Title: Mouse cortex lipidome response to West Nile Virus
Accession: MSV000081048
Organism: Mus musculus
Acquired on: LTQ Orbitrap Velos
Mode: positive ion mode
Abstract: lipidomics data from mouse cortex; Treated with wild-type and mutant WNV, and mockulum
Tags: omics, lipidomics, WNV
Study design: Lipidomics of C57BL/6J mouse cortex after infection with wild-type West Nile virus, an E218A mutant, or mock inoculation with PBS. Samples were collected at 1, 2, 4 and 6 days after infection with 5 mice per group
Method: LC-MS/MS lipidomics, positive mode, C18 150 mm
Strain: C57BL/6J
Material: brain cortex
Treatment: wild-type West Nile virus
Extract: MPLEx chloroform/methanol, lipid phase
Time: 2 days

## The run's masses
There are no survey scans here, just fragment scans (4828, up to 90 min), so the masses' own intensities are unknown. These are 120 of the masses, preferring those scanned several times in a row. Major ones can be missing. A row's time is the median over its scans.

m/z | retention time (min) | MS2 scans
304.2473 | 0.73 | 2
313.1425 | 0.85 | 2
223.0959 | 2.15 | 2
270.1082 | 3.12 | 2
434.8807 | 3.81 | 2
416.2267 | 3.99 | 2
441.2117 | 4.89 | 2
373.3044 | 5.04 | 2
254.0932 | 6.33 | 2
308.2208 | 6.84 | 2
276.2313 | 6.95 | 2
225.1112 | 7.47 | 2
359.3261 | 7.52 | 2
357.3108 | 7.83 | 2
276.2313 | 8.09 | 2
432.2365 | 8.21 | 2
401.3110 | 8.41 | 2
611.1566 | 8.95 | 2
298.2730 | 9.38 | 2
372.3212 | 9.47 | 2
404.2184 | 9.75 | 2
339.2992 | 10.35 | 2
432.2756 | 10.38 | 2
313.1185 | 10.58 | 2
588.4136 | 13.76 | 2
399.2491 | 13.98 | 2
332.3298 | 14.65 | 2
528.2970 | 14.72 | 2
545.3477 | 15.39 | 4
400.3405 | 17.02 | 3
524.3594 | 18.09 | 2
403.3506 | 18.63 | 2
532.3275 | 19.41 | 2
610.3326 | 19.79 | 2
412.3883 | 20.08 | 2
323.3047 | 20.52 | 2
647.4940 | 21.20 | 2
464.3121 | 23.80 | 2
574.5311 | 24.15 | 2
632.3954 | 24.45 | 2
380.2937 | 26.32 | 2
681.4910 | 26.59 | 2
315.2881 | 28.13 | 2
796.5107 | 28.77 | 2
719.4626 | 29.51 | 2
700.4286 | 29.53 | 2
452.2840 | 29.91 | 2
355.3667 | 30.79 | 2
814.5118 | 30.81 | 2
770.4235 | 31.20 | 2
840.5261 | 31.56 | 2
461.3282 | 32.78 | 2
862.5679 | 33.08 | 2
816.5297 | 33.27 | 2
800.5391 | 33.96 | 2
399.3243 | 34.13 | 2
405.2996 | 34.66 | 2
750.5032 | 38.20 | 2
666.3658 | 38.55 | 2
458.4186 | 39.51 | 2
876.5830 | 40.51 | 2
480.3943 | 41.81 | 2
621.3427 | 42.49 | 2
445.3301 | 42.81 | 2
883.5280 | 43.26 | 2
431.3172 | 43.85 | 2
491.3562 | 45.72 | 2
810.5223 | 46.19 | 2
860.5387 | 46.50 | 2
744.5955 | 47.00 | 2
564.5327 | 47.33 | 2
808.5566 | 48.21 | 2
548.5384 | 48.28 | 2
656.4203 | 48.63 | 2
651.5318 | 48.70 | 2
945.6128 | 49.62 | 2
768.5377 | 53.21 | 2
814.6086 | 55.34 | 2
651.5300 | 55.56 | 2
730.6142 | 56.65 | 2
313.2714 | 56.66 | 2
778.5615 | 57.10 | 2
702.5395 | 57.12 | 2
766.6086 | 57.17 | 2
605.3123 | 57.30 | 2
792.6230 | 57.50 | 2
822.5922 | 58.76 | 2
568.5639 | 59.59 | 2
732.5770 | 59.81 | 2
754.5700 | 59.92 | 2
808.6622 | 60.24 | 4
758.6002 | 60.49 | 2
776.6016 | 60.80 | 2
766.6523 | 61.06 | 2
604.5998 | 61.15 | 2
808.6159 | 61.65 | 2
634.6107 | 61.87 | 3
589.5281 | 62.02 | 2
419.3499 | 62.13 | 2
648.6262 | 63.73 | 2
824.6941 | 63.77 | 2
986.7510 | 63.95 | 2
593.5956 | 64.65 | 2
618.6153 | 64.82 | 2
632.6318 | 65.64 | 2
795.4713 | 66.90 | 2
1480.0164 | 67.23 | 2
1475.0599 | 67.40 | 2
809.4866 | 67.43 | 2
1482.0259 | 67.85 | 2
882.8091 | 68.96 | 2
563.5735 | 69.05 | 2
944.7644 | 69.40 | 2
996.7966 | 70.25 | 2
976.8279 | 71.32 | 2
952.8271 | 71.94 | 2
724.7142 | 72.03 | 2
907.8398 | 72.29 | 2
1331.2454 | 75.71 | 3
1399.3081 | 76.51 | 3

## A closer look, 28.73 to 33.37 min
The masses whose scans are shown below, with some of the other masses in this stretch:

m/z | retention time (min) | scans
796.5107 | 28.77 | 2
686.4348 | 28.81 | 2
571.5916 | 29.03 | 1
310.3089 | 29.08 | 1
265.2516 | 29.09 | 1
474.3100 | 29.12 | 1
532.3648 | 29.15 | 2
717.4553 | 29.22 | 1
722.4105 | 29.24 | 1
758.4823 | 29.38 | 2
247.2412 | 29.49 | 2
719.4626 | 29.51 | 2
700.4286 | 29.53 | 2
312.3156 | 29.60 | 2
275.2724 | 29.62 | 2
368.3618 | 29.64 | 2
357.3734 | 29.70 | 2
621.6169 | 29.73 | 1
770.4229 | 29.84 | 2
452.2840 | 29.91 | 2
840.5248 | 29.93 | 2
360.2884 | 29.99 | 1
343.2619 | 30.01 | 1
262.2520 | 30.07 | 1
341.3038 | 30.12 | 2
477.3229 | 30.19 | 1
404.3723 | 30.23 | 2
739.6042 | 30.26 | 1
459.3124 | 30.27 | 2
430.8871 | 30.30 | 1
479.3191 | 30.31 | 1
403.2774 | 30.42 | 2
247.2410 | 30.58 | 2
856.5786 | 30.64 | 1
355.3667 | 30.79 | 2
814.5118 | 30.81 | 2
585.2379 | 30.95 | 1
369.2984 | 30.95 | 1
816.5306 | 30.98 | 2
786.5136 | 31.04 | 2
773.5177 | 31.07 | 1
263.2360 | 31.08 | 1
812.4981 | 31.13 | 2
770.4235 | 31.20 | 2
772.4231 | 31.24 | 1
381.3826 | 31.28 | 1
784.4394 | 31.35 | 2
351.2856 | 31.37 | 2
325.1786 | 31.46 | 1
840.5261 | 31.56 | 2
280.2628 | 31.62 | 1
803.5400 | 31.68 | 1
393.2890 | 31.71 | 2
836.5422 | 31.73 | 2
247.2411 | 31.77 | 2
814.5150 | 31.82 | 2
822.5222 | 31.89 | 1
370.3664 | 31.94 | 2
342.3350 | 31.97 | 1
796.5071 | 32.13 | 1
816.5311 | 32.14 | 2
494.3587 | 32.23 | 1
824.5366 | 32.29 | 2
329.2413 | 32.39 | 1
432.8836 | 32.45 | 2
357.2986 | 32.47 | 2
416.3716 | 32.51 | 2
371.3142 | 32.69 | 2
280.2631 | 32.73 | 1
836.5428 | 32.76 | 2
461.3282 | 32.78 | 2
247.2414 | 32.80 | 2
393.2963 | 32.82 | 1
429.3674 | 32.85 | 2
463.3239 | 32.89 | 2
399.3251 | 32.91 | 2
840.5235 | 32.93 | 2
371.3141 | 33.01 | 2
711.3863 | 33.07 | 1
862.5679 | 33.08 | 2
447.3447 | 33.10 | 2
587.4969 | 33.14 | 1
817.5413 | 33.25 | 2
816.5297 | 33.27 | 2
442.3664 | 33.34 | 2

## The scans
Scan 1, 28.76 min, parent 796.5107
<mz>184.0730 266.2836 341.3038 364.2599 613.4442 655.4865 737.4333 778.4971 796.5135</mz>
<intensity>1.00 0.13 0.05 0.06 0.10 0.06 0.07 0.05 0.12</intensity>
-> Best ion formula, uncertain: C43H75NO10P+. Estimated probability 0.78.
Fragment ions: 184.0730: C5H15NO4P+; 266.2836: C18H36N+; 341.3038: C21H41O3+; 364.2599: C18H39NO4P+; 778.4971: C43H73NO9P+ loss of H2O; 796.5135: C43H75NO10P+ precursor

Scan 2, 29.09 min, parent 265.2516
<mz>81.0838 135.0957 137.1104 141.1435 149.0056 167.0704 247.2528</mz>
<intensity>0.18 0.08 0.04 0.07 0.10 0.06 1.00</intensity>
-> Ion formula C18H33O+; adduct and structure open. This scan alone may not settle the call. Much of the strong signal is not assigned to this ion.

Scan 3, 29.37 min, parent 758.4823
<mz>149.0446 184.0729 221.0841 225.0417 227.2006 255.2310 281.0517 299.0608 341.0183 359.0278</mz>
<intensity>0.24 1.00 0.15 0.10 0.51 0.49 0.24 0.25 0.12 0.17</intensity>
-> Unassigned.

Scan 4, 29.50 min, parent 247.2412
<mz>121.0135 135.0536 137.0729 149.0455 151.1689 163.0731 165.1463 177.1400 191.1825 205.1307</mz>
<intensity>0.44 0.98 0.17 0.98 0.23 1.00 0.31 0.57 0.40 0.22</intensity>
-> Ion formula C18H31+; adduct and structure open. This scan alone may not settle the call. Much of the strong signal is not assigned to this ion.

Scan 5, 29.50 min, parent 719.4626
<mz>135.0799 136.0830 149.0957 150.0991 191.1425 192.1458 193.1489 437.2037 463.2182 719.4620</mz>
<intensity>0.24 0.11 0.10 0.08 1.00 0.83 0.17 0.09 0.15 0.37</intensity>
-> By mass alone: 149.0957 C10H13O+.

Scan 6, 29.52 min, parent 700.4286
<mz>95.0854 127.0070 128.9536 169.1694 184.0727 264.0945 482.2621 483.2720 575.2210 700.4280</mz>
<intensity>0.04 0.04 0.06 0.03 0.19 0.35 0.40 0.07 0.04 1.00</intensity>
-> By mass alone: 169.1694 C10H21N2+, 95.0854 C7H11+.

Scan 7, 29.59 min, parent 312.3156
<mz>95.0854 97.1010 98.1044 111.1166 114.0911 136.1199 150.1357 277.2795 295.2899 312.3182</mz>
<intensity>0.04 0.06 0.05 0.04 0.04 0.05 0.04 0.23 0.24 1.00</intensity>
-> Mass differences fit NH3 to 295.2899, H2O + NH3 to 277.2795. By mass alone: 111.1166 C8H15+, 97.1010 C7H13+, 95.0854 C7H11+.

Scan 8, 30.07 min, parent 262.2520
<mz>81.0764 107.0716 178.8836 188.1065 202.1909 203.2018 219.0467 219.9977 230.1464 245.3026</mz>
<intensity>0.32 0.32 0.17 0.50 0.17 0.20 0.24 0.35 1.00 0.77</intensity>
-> Best ion formula, uncertain: C18H32N+. Another ion of the same compound would help confirm this.

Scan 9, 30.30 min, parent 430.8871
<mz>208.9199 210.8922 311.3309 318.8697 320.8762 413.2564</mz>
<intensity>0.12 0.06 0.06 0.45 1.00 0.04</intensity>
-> Likely inorganic or metal-containing ion. Estimated probability 0.65.

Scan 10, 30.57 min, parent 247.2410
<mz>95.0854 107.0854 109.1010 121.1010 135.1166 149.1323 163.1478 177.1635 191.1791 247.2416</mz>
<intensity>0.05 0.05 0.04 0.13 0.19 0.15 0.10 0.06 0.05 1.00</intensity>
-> Ion formula C18H31+; adduct and structure open. Estimated probability 1.00.
Fragment ions: 95.0854: C7H11+ loss of C11H20; 107.0854: C8H11+ loss of C10H20; 109.1010: C8H13+ loss of C10H18; 121.1010: C9H13+ loss of C9H18; 135.1166: C10H15+ loss of C8H16; 149.1323: C11H17+ loss of C7H14; 163.1478: C12H19+ loss of C6H12; 177.1635: C13H21+ loss of C5H10; 191.1791: C14H23+ loss of C4H8; 247.2416: C18H31+ precursor

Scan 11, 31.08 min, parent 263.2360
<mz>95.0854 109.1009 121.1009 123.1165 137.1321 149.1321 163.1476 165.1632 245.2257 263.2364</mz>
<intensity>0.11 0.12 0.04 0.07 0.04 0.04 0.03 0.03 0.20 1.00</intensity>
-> Ion formula C18H31O+; adduct and structure open. Estimated probability 1.00. Class: Fatty Acyls.
Fragment ions: 95.0854: C7H11+ loss of C11H20O; 109.1009: C8H13+ loss of C10H18O; 121.1009: C9H13+ loss of C9H18O; 123.1165: C9H15+ loss of C9H16O; 137.1321: C10H17+ loss of C8H14O; 149.1321: C11H17+ loss of C7H14O; 163.1476: C12H19+ loss of C6H12O; 165.1632: C12H21+ loss of C6H10O; 245.2257: C18H29+ loss of H2O; 263.2364: C18H31O+ precursor

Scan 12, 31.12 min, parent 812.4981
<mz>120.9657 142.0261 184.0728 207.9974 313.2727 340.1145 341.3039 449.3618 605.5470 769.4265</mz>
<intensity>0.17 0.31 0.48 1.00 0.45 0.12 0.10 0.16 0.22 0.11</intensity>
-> No confident match or formula.

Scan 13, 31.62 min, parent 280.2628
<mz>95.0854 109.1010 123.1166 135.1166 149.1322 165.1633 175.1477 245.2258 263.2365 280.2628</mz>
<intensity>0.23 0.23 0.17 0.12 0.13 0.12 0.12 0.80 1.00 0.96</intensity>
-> Probably FA 18:2 amide, C18H33NO, as [M+H]+. Estimated probability 0.80.
Fragment ions: 95.0854: C7H11+ loss of C11H23NO; 109.1010: C8H13+ loss of C10H21NO; 123.1166: C9H15+ loss of C9H19NO; 135.1166: C10H15+ loss of C8H19NO; 149.1322: C11H17+ loss of C7H17NO; 165.1633: C12H21+ loss of C6H13NO; 245.2258: C18H29+ loss of H2O + NH3; 263.2365: C18H31O+ loss of NH3; 280.2628: C18H34NO+ precursor

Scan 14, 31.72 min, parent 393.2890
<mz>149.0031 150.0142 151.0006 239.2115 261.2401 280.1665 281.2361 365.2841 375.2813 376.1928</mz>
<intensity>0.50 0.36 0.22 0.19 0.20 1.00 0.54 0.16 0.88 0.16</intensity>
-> No annotation.

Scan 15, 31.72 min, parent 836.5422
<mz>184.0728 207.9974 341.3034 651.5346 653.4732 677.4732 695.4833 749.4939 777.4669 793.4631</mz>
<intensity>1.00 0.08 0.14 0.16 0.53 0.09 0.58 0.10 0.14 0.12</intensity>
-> Lipid PS 40:6 (C46H78NO10P, [M+H]+); chains and positions are not fixed. Estimated probability 0.92.
Fragment ions: 184.0728: C5H15NO4P+; 341.3034: C21H41O3+; 651.5346: C43H71O4+ loss of C3H8NO6P; 695.4833: C36H72O10P+ loss of C10H7N; 777.4669: C43H70O10P+ loss of C3H9N

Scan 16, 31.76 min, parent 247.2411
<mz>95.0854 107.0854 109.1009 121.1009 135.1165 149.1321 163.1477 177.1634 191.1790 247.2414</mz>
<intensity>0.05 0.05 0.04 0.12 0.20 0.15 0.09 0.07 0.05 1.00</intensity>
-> Ion formula C18H31+; adduct and structure open. Estimated probability 1.00.
Fragment ions: 95.0854: C7H11+ loss of C11H20; 107.0854: C8H11+ loss of C10H20; 109.1009: C8H13+ loss of C10H18; 121.1009: C9H13+ loss of C9H18; 135.1165: C10H15+ loss of C8H16; 149.1321: C11H17+ loss of C7H14; 163.1477: C12H19+ loss of C6H12; 177.1634: C13H21+ loss of C5H10; 191.1790: C14H23+ loss of C4H8; 247.2414: C18H31+ precursor

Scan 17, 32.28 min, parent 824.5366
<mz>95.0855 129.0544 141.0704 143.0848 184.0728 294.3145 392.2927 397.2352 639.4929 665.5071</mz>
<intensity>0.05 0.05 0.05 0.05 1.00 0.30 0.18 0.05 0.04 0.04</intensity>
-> Best ion formula, uncertain: C45H79NO10P+. This scan alone may not settle the call. Estimated probability 0.72.
Fragment ions: 95.0855: C7H11+; 129.0544: C6H9O3+; 141.0704: C11H9+; 143.0848: C11H11+; 184.0728: C5H15NO4P+; 294.3145: C20H40N+; 639.4929: C34H72O8P+ loss of C11H7NO2; 665.5071: C43H70O3P+

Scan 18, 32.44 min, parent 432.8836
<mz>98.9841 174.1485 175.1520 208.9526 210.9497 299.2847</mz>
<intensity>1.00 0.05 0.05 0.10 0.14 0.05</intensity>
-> Likely inorganic or metal-containing ion. Estimated probability 0.80.

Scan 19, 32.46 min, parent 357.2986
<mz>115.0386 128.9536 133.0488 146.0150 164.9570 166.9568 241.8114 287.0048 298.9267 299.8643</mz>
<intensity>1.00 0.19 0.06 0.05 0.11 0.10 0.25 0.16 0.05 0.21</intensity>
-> Ion C21H41O4+, likely [M+H]+ of C21H40O4; structure open. Estimated probability 0.73.
Fragment ions: 115.0386: C5H7O3+; 133.0488: C5H9O4+
Structure candidates for C21H40O4 [M+H]+, most likely first: 5-hexadecoxy-5-oxopentanoic acid, CCCCCCCCCCCCCCCCOC(=O)CCCC(=O)O: 0.06; bis(2-ethylhexyl) pentanedioate, CCCCC(CC)COC(=O)CCCC(=O)OCC(CC)CCCC: 0.04; not listed: 0.90

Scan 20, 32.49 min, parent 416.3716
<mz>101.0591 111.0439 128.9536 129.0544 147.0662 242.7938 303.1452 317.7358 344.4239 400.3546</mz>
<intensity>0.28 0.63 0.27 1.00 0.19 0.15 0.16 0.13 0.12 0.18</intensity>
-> Best ion formula, uncertain: C24H50NO4+. This scan alone may not settle the call. Estimated probability 0.73.
Fragment ions: 101.0591: C5H9O2+; 111.0439: C6H7O2+; 129.0544: C6H9O3+
Structure candidates for C24H46O4 [M+NH4]+, most likely first: 6-octadecoxy-6-oxohexanoic acid, CCCCCCCCCCCCCCCCCCOC(=O)CCCCC(=O)O: 0.05; 6-(16-methylheptadecoxy)-6-oxohexanoic acid, CC(C)CCCCCCCCCCCCCCCOC(=O)CCCCC(=O)O: 0.03; bis(7-methyloctyl) hexanedioate, CC(C)CCCCCCOC(=O)CCCCC(=O)OCCCCCCC(C)C: 0.03; not listed: 0.89

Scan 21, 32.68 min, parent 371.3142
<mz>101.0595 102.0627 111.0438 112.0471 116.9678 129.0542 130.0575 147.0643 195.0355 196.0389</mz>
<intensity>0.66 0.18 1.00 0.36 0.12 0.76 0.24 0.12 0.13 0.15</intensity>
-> [M+H]+ of C22H42O4; best candidate, uncertain: Di(2-ethylhexyl) adipate, CCCCC(CC)COC(=O)CCCCC(=O)OCC(CC)CCCC. Estimated probability 0.70.
Fragment ions: 101.0595: C5H9O2+; 111.0438: C6H7O2+; 129.0542: C6H9O3+; 147.0643: C6H11O4+
Structure candidates for C22H42O4 [M+H]+, most likely first: Di(2-ethylhexyl) adipate, CCCCC(CC)COC(=O)CCCCC(=O)OCC(CC)CCCC: 0.70; Dioctyl adipate, CCCCCCCCOC(=O)CCCCC(=O)OCCCCCCCC: 0.08; not listed: 0.22

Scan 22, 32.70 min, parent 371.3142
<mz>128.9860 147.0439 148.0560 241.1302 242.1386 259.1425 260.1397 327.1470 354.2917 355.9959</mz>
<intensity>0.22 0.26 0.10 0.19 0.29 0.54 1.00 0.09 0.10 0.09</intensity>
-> Ion formula C22H43O4+; adduct and structure open. This scan alone may not settle the call. Much of the strong signal is not assigned to this ion.

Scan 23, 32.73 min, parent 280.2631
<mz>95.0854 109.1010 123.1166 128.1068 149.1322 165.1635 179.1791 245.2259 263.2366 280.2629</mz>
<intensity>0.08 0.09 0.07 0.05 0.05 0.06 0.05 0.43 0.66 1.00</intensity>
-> Ion formula C18H34NO+; adduct and structure open. Estimated probability 1.00.
Fragment ions: 95.0854: C7H11+ loss of C11H23NO; 109.1010: C8H13+ loss of C10H21NO; 123.1166: C9H15+ loss of C9H19NO; 128.1068: C7H14NO+ loss of C11H20; 149.1322: C11H17+ loss of C7H17NO; 165.1635: C12H21+ loss of C6H13NO; 179.1791: C13H23+ loss of C5H11NO; 245.2259: C18H29+ loss of H2O + NH3; 263.2366: C18H31O+ loss of NH3; 280.2629: C18H34NO+ precursor

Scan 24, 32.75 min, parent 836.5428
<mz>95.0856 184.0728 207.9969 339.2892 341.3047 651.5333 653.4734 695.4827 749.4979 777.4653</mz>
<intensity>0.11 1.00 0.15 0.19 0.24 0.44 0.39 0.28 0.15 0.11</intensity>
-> phosphatidylserine; PS 40:6; C46H78NO10P; [M+H]+.
Fragment ions: 95.0856: C7H11+; 339.2892: C21H39O3+; 341.3047: C21H41O3+; 695.4827: C36H72O10P+ loss of C10H7N; 777.4653: C43H70O10P+ loss of C3H9N

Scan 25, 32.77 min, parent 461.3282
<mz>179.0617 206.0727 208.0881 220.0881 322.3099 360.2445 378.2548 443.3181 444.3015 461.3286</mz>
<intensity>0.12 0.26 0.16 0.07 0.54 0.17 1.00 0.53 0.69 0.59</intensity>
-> Ranked ion formulas (unconfirmed): C28H46ClN2O+ 0.21. Mass differences fit NH3 to 444.3015, H2O to 443.3181.

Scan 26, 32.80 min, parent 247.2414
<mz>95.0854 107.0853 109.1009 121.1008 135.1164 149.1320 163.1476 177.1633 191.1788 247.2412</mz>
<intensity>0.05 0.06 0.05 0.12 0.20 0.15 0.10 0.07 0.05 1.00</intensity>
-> Ion formula C18H31+; adduct and structure open. Estimated probability 1.00.
Fragment ions: 95.0854: C7H11+ loss of C11H20; 107.0853: C8H11+ loss of C10H20; 109.1009: C8H13+ loss of C10H18; 121.1008: C9H13+ loss of C9H18; 135.1164: C10H15+ loss of C8H16; 149.1320: C11H17+ loss of C7H14; 163.1476: C12H19+ loss of C6H12; 177.1633: C13H21+ loss of C5H10; 191.1788: C14H23+ loss of C4H8; 247.2412: C18H31+ precursor

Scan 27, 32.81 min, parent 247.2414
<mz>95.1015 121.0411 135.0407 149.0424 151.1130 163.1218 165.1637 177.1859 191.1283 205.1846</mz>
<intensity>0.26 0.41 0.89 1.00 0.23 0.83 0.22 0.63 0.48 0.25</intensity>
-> Ion formula C18H31+; adduct and structure open. This scan alone may not settle the call. Much of the strong signal is not assigned to this ion.

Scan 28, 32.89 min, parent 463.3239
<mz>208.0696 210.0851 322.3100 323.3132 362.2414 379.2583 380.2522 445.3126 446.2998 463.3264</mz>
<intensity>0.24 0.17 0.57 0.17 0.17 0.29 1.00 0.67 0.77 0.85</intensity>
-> Ranked ion formulas (unconfirmed): C23H44N4NaO4+ 0.52. The first would be C23H44N4O4 as [M+Na]+. Under C23H44N4NaO4+: peaks explained: 446.2998 C23H41N3NaO4+, 445.3126 C23H42N4NaO3+, 379.2583 C21H35N2O4+, 322.3100 C21H40NO+, 210.0851 C7H13N3NaO3+, 208.0696 C7H11N3NaO3+. Mass differences fit NH3 to 446.2998.

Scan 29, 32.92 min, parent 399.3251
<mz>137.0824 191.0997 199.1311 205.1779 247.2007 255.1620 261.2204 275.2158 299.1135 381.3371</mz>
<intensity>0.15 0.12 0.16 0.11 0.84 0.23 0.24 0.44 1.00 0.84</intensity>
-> Ion formula C27H43O2+; adduct and structure open. This scan alone may not settle the call. Much of the strong signal is not assigned to this ion.

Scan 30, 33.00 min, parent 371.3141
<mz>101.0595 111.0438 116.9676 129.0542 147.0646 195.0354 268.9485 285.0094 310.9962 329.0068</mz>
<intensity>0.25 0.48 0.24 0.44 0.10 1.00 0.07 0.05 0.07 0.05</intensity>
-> Ion formula C22H43O4+; adduct and structure open. Much of the strong signal is not assigned to this ion.

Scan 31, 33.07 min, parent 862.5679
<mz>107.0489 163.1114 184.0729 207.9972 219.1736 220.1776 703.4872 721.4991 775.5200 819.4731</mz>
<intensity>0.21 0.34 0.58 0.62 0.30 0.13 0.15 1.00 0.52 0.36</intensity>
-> By mass alone: 163.1114 C11H15O+, 107.0489 C7H7O+.

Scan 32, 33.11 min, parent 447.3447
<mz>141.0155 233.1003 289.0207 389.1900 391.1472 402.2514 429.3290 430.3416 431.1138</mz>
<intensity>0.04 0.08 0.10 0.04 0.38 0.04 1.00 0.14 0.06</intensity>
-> Best ion formula, uncertain: C28H47O4+.

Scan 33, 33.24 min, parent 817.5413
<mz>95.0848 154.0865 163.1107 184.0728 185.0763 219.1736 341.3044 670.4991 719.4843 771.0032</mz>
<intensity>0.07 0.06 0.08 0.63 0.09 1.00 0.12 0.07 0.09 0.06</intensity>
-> By mass alone: 154.0865 C8H12NO2+, 95.0848 C7H11+.

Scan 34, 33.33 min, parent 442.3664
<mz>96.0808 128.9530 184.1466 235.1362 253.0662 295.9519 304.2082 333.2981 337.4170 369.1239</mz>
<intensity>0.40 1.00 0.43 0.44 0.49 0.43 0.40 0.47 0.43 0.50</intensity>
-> Best ion formula, uncertain: C29H48NO2+. This scan alone may not settle the call. Much of the strong signal is not assigned to this ion.

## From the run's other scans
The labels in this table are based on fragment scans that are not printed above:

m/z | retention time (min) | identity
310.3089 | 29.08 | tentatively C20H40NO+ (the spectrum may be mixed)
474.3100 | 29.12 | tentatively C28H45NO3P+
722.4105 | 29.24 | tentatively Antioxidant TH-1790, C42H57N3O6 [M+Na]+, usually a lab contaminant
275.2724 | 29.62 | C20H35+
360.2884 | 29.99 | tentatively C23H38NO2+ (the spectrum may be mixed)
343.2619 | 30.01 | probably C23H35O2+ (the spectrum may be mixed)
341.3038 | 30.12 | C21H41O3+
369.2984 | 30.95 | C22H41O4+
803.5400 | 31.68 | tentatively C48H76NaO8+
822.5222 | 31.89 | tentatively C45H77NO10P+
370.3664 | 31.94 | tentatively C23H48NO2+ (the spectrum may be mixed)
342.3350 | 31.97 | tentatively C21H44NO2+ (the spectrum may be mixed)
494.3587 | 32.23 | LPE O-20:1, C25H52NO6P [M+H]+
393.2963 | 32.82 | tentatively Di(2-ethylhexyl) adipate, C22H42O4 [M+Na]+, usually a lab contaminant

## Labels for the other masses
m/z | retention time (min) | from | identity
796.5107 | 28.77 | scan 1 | tentatively C43H75NO10P+
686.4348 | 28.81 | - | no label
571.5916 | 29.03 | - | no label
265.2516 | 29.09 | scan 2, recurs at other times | probably C18H33O+ (the spectrum may be mixed) (perhaps background, or a peak's tail)
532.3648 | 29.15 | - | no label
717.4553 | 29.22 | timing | probably [M+NH4]+ of the molecule that gives 722.4105 (tentatively Antioxidant TH-1790), usually a lab contaminant
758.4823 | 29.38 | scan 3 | no label
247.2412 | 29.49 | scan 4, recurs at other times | probably C18H31+ (the spectrum may be mixed) (perhaps background, or a peak's tail)
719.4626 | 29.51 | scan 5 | no label
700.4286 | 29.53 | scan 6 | no label
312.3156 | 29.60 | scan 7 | no label
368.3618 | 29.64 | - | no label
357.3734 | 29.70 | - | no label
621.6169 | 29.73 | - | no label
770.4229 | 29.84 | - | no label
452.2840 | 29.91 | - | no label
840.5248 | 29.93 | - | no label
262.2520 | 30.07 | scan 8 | tentatively C18H32N+
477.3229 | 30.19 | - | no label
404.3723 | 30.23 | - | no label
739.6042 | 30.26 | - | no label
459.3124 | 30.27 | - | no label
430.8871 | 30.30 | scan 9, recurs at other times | probably an inorganic or metal-containing ion (perhaps background, or a peak's tail)
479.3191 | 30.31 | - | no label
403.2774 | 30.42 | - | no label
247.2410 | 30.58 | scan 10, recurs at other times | C18H31+ (perhaps background, or a peak's tail)
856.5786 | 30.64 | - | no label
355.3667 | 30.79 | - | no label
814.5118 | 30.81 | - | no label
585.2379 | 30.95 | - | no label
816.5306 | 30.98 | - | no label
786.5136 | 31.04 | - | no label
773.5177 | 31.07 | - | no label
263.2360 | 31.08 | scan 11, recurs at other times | C18H31O+ (perhaps background, or a peak's tail)
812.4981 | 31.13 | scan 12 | no label
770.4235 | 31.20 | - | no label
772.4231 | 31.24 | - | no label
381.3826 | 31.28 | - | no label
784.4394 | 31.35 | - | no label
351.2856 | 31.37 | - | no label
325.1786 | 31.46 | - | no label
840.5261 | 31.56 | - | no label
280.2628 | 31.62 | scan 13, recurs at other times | likely FA 18:2 amide, C18H33NO [M+H]+ (perhaps background, or a peak's tail)
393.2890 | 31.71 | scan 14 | no label
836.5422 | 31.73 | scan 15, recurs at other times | PS 40:6, C46H78NO10P [M+H]+ (perhaps background, or a peak's tail)
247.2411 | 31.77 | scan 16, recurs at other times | C18H31+ (perhaps background, or a peak's tail)
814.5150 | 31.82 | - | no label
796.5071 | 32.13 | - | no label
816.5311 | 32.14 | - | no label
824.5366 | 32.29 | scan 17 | tentatively C45H79NO10P+
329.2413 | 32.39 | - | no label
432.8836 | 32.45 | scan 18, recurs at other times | probably an inorganic or metal-containing ion (perhaps background, or a peak's tail)
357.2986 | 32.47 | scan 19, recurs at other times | probably C21H40O4 [M+H]+ (perhaps background, or a peak's tail)
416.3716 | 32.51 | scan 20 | tentatively C24H50NO4+
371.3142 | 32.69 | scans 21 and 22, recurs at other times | tentatively Di(2-ethylhexyl) adipate, C22H42O4 [M+H]+, usually a lab contaminant (perhaps background, or a peak's tail)
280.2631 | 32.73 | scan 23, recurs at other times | C18H34NO+ (perhaps background, or a peak's tail)
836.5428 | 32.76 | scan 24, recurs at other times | PS 40:6, C46H78NO10P [M+H]+ (perhaps background, or a peak's tail)
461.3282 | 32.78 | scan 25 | no label
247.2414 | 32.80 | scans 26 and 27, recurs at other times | C18H31+ (perhaps background, or a peak's tail)
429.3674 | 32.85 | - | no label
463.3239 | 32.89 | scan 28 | no label
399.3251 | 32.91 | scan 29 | probably C27H43O2+ (the spectrum may be mixed)
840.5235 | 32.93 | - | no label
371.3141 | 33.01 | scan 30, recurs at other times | probably C22H43O4+ (the spectrum may be mixed) (perhaps background, or a peak's tail)
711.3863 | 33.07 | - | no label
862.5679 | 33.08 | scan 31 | no label
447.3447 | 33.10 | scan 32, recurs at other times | tentatively C28H47O4+ (perhaps background, or a peak's tail)
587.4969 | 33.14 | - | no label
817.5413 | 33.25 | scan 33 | no label
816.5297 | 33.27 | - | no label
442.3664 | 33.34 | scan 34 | tentatively C29H48NO2+ (the spectrum may be mixed)

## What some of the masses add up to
- At 29.24 min, 2 masses probably come from one molecule, tentatively Antioxidant TH-1790 (C42H57N3O6), usually a lab contaminant: 722.4105 [M+Na]+ and 717.4553 [M+NH4]+.